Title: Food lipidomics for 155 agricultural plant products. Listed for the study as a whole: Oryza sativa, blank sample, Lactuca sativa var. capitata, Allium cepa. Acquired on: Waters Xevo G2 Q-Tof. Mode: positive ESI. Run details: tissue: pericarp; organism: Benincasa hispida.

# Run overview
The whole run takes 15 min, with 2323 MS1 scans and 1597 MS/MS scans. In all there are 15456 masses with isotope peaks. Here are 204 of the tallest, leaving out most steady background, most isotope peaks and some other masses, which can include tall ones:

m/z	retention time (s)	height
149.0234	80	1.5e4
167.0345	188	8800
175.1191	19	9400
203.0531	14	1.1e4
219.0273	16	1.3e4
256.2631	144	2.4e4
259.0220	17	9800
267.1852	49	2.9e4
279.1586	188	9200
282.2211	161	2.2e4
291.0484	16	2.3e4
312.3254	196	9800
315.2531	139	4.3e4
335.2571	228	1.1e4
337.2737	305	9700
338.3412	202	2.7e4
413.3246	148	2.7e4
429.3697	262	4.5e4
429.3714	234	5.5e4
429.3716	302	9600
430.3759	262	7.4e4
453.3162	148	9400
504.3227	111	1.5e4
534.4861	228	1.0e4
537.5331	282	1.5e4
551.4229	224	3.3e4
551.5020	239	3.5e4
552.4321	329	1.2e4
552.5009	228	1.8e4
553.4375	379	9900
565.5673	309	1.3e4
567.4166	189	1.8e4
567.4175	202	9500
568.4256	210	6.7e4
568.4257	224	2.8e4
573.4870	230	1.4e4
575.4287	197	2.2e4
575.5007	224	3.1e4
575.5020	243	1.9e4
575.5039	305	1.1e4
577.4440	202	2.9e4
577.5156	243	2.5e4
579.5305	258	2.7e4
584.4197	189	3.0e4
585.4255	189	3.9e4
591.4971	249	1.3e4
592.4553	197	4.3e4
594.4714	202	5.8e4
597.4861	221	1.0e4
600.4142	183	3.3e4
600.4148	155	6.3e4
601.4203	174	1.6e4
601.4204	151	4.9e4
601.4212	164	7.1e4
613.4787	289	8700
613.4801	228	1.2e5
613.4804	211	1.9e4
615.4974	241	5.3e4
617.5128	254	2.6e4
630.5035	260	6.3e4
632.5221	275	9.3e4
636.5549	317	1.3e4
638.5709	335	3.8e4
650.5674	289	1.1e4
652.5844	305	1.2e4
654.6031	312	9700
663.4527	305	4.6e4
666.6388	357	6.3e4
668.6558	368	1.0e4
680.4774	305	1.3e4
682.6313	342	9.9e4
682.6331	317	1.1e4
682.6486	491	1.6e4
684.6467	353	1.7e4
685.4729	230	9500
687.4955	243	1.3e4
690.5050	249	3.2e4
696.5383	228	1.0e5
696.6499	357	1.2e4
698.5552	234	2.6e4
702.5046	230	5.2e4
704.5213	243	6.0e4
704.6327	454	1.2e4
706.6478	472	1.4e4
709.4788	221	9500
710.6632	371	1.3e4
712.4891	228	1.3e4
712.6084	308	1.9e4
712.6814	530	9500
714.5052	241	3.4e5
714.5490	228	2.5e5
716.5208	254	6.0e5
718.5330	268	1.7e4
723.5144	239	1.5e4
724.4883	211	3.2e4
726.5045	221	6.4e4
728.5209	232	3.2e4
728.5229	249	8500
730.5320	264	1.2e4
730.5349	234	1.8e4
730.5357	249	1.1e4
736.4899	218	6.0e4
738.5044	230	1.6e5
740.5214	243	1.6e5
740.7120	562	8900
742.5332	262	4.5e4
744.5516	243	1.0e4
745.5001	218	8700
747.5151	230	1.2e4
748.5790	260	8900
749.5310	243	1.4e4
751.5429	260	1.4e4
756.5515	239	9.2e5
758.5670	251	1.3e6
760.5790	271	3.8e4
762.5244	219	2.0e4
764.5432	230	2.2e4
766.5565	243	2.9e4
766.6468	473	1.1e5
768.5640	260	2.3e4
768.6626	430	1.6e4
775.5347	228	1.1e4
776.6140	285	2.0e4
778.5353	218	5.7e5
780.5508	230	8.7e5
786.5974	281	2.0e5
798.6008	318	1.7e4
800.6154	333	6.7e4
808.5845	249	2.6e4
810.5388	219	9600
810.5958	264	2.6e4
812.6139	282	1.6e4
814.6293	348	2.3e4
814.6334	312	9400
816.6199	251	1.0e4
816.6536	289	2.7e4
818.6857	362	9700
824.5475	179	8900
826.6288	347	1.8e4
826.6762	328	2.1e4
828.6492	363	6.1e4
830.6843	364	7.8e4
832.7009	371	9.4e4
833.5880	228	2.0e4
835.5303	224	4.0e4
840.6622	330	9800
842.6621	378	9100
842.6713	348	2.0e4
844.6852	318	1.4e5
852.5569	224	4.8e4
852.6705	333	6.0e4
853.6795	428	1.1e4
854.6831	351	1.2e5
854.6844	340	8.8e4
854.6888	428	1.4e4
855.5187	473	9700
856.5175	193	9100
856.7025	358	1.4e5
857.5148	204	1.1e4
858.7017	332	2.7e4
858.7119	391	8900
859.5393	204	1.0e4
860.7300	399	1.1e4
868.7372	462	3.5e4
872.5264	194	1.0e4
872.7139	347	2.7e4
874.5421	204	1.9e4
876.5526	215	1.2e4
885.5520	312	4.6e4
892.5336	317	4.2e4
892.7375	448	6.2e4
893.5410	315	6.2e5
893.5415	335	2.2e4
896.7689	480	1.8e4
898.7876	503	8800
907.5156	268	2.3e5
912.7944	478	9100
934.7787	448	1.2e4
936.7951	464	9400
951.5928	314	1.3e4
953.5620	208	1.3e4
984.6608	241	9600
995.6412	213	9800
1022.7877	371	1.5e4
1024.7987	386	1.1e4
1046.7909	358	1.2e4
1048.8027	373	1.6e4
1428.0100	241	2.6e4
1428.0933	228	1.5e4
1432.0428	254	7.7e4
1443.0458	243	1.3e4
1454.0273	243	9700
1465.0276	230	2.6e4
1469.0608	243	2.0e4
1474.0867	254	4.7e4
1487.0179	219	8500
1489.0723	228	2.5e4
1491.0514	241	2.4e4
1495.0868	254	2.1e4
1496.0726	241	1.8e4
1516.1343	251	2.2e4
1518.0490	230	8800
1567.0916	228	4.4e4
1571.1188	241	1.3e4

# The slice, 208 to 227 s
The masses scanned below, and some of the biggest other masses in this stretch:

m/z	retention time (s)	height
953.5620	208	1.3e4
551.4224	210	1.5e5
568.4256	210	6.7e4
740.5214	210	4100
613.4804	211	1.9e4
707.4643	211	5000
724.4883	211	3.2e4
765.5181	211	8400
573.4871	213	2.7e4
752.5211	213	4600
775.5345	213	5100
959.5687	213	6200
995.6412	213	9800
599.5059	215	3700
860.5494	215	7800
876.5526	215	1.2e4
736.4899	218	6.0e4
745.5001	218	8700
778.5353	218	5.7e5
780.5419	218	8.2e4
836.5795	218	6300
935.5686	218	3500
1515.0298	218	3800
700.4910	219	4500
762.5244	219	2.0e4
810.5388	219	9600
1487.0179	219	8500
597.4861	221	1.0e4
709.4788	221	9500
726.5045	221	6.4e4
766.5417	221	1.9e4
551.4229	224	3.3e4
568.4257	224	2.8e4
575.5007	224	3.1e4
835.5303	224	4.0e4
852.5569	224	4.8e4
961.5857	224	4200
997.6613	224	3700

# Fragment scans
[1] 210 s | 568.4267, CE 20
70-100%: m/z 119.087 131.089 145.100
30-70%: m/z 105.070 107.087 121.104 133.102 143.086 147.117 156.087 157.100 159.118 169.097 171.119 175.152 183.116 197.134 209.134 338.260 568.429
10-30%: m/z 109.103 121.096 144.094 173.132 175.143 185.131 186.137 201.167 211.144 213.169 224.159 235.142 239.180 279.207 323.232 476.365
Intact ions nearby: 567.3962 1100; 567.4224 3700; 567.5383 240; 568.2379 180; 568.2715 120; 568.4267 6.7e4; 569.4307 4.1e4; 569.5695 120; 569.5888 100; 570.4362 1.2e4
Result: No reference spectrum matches. No formula scored well. Small ions: 133.102 C10H13+, 121.096 C4H13N2O2+, 107.087 C8H11+, 105.070 C8H9+.

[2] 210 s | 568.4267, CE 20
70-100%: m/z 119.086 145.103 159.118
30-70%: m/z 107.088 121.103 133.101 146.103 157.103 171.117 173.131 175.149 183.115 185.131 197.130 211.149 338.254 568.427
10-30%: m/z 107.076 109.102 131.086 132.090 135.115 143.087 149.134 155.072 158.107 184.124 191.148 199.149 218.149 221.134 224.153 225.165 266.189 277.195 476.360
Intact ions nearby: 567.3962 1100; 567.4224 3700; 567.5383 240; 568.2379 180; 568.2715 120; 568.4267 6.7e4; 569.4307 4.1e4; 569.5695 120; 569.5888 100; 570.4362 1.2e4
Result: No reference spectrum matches. No formula scored well. Small ions: 131.086 C10H11+, 109.102 C8H13+.

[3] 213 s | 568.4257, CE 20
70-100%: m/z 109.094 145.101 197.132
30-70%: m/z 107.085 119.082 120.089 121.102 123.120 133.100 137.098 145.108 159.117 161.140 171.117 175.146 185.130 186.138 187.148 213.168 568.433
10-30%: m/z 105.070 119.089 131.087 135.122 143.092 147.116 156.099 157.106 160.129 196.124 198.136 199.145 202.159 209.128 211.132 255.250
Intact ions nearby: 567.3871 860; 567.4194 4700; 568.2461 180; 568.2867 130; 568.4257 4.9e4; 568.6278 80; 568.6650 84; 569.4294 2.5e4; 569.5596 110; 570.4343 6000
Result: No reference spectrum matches. No formula scored well. Small ions: 161.140 C6H17N4O+, 159.117 C12H15+, 137.098 C9H13O+, 121.102 C9H13+, 105.070 C8H9+.

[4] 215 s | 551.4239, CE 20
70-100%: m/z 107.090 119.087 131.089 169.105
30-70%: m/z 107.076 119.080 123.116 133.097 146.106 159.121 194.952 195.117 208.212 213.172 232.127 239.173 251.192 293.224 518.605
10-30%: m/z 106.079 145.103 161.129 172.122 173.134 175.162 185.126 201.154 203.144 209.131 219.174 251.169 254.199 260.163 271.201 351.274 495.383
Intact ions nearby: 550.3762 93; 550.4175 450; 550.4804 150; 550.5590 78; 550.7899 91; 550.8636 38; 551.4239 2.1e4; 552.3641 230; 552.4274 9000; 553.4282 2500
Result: Best ion formula, uncertain: C40H55O+. Some main peaks are unassigned, so the spectrum may be mixed.

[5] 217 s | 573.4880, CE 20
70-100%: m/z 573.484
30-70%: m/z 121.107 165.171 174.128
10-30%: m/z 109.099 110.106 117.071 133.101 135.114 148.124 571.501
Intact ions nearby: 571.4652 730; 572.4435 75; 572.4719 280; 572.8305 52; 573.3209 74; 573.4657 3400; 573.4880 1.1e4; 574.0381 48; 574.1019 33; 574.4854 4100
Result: Best ion formula, uncertain: C37H65O4+. A better scan would help confirm this.

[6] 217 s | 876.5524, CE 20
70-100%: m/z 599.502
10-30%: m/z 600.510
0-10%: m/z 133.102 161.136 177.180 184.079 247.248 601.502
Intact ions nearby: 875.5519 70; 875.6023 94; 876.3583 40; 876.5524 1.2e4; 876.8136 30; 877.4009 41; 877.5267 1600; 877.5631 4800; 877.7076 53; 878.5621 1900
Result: Best ion formula, uncertain: C45H83NO13P+. (p = 0.83)

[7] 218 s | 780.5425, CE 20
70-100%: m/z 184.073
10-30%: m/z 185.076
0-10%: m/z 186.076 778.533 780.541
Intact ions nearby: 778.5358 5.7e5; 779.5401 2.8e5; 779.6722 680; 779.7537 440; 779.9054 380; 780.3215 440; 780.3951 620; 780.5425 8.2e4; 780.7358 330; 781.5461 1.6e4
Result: Likely the lipid PC 36:6 (C44H76NO8P, [M+H]+). The selected precursor is its M+2 isotope peak. (p = 0.77)

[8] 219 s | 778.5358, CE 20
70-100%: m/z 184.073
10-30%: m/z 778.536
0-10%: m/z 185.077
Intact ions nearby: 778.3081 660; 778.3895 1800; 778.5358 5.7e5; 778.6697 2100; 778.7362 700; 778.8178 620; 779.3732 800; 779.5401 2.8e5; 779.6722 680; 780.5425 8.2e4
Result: C44H77NO8P+; most likely C44H76NO8P as [M+H]+. No structure assigned. (p = 0.82). Likely class: Glycerophospholipids.
Assigned peaks:
m/z 184.073 C5H15NO4P+
m/z 778.536 precursor

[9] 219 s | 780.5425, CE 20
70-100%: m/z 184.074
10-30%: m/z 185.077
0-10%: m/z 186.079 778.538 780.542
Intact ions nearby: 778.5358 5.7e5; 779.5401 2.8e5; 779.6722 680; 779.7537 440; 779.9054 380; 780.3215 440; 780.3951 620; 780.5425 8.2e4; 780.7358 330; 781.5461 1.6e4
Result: Likely the lipid PC 36:6 (C44H76NO8P, [M+H]+). The selected precursor is its M+2 isotope peak. (p = 0.77)

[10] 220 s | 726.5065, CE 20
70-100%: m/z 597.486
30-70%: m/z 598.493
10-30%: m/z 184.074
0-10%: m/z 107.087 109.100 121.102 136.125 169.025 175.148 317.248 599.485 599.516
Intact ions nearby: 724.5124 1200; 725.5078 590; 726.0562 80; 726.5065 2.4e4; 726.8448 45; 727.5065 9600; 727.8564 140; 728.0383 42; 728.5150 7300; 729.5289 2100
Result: Composition C40H73NO8P+; not identified further.

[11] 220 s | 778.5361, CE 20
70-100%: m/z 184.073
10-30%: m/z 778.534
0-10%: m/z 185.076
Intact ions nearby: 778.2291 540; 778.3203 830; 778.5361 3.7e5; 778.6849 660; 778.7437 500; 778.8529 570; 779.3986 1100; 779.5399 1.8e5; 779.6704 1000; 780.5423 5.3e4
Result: C44H77NO8P+; most likely C44H76NO8P as [M+H]+. No structure assigned. (p = 0.89). Likely class: Glycerophospholipids.
Assigned peaks:
m/z 184.073 C5H15NO4P+
m/z 778.534 precursor

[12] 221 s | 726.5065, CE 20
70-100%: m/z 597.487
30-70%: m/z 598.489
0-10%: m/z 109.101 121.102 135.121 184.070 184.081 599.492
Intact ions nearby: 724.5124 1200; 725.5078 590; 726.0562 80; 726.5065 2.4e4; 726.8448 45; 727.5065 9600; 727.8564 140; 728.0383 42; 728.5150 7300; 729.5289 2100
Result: [M+NH4]+ of C40H69O8P; a weak lead is CCC=CCC=CCC=CCCCCCCCC(=O)OC(COC(=O)CCCCCCCC=CCC=CCCCCC)COP(=O)(O)OC or something close to it. (p = 0.65) Likely class: Glycerophospholipids.

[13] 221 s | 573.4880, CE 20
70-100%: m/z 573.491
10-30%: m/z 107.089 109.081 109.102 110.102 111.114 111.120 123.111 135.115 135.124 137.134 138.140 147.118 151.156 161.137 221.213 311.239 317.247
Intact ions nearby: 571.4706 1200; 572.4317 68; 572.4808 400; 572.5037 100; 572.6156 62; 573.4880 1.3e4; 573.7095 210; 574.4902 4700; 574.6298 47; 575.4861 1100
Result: Best ion formula, uncertain: C37H65O4+. A better scan would help confirm this.

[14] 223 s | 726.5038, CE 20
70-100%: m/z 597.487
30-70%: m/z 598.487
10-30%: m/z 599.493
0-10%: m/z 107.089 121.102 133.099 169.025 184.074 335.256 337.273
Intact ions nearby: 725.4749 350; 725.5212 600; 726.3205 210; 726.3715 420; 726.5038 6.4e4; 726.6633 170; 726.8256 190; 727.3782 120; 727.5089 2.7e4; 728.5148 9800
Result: [M+NH4]+ of C40H69O8P; a weak lead is CCC=CCC=CCC=CCCCCCCCC(=O)OC(COC(=O)CCCCCCCC=CCC=CCCCCC)COP(=O)(O)OC or something close to it. (p = 0.66)

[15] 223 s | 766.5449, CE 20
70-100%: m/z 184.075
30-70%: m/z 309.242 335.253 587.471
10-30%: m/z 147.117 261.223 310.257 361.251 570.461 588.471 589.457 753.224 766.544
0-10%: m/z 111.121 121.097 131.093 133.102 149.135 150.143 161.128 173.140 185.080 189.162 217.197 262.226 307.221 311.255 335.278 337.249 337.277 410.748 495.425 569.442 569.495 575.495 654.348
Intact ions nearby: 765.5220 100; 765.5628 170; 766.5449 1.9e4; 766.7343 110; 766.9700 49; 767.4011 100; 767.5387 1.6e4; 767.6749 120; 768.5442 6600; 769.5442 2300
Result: Best ion formula, uncertain: C43H77NO8P+. The call may need more than this one scan. (p = 0.68).
Assigned peaks:
m/z 133.102 C10H13+
m/z 147.117 C11H15+
m/z 189.162 C14H21+
m/z 217.197 C16H25+
m/z 261.223 C18H29O+
m/z 309.242 C19H33O3+
m/z 311.255 C19H35O3+
m/z 335.278 C18H39O5+
m/z 495.425 C34H55O2+
m/z 569.495 C38H65O3+
m/z 766.544 precursor

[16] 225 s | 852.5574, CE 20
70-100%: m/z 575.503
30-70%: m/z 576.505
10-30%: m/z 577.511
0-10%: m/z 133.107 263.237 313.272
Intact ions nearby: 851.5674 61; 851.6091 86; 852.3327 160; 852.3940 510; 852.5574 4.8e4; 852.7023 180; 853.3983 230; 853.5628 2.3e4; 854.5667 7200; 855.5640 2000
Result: Lipid: PI 34:2 (C43H79O13P, [M+NH4]+).
Assigned peaks:
m/z 263.237 C18H31O+
m/z 313.272 C19H37O3+
m/z 575.503 C37H67O4+

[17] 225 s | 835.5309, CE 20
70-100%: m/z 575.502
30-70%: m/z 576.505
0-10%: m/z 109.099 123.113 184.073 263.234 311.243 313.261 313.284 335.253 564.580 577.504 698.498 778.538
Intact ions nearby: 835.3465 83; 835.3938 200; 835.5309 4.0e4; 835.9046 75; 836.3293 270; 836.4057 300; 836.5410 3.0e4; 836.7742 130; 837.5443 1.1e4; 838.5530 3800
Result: Appears at about the same time as scan 16, and the two masses fit one molecule, C43H79O13P, as [M+NH4]+ there and [M+H]+ here. A weak lead: PI 34:2, C43H79O13P, [M+H]+. (p = 0.61).
Assigned peaks:
m/z 575.502 C37H67O4+

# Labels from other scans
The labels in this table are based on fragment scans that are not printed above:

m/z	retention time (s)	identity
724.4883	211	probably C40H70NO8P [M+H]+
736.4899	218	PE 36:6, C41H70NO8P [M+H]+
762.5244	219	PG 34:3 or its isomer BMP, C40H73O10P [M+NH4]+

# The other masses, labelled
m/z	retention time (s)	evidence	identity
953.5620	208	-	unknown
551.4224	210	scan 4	tentatively C40H55O+ (the spectrum may be mixed)
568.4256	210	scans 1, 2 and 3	unknown
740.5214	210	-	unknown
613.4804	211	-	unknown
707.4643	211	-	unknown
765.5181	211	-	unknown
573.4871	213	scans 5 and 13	tentatively C37H65O4+
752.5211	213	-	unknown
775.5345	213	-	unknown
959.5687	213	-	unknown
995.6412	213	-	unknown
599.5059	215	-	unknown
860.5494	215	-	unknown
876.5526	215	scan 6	tentatively C45H83NO13P+
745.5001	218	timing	probably [M+H]+ of the molecule that gives 762.5244 (PG 34:3 or its isomer BMP)
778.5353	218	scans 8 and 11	probably C44H76NO8P [M+H]+
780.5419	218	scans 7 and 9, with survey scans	probably an isotope peak of 778.5353
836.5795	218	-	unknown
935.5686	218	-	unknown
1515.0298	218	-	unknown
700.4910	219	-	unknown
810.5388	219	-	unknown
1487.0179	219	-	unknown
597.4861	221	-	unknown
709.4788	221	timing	probably [M+H]+ of the molecule that gives 726.5045 (C40H69O8P)
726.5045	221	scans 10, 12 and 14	tentatively CCC=CCC=CCC=CCCCCCCCC(=O)OC(COC(=O)CCCCCCCC=CCC=CCCCCC)COP(=O)(O)OC or an isomer, C40H69O8P [M+NH4]+
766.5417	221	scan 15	tentatively C43H77NO8P+
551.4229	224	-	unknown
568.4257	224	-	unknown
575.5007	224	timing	probably an in-source fragment of the molecule that gives 852.5569 (PI 34:2)
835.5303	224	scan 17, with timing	probably [M+H]+ of the molecule that gives 852.5569 (PI 34:2)
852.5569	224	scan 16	PI 34:2, C43H79O13P [M+NH4]+
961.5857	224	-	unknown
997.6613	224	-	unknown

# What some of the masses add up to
- At 219 s, 2 masses probably come from one molecule, PG 34:3 or its isomer BMP (C40H73O10P): 762.5244 [M+NH4]+ and 745.5001 [M+H]+.
- At 221 s, 2 masses probably come from one molecule, tentatively CCC=CCC=CCC=CCCCCCCCC(=O)OC(COC(=O)CCCCCCCC=CCC=CCCCCC)COP(=O)(O)OC or an isomer (C40H69O8P): 726.5045 [M+NH4]+ and 709.4788 [M+H]+.
- At 224 s, 3 masses probably come from one molecule, PI 34:2 (C43H79O13P): 852.5569 [M+NH4]+, 835.5303 [M+H]+ and 575.5007 fragment.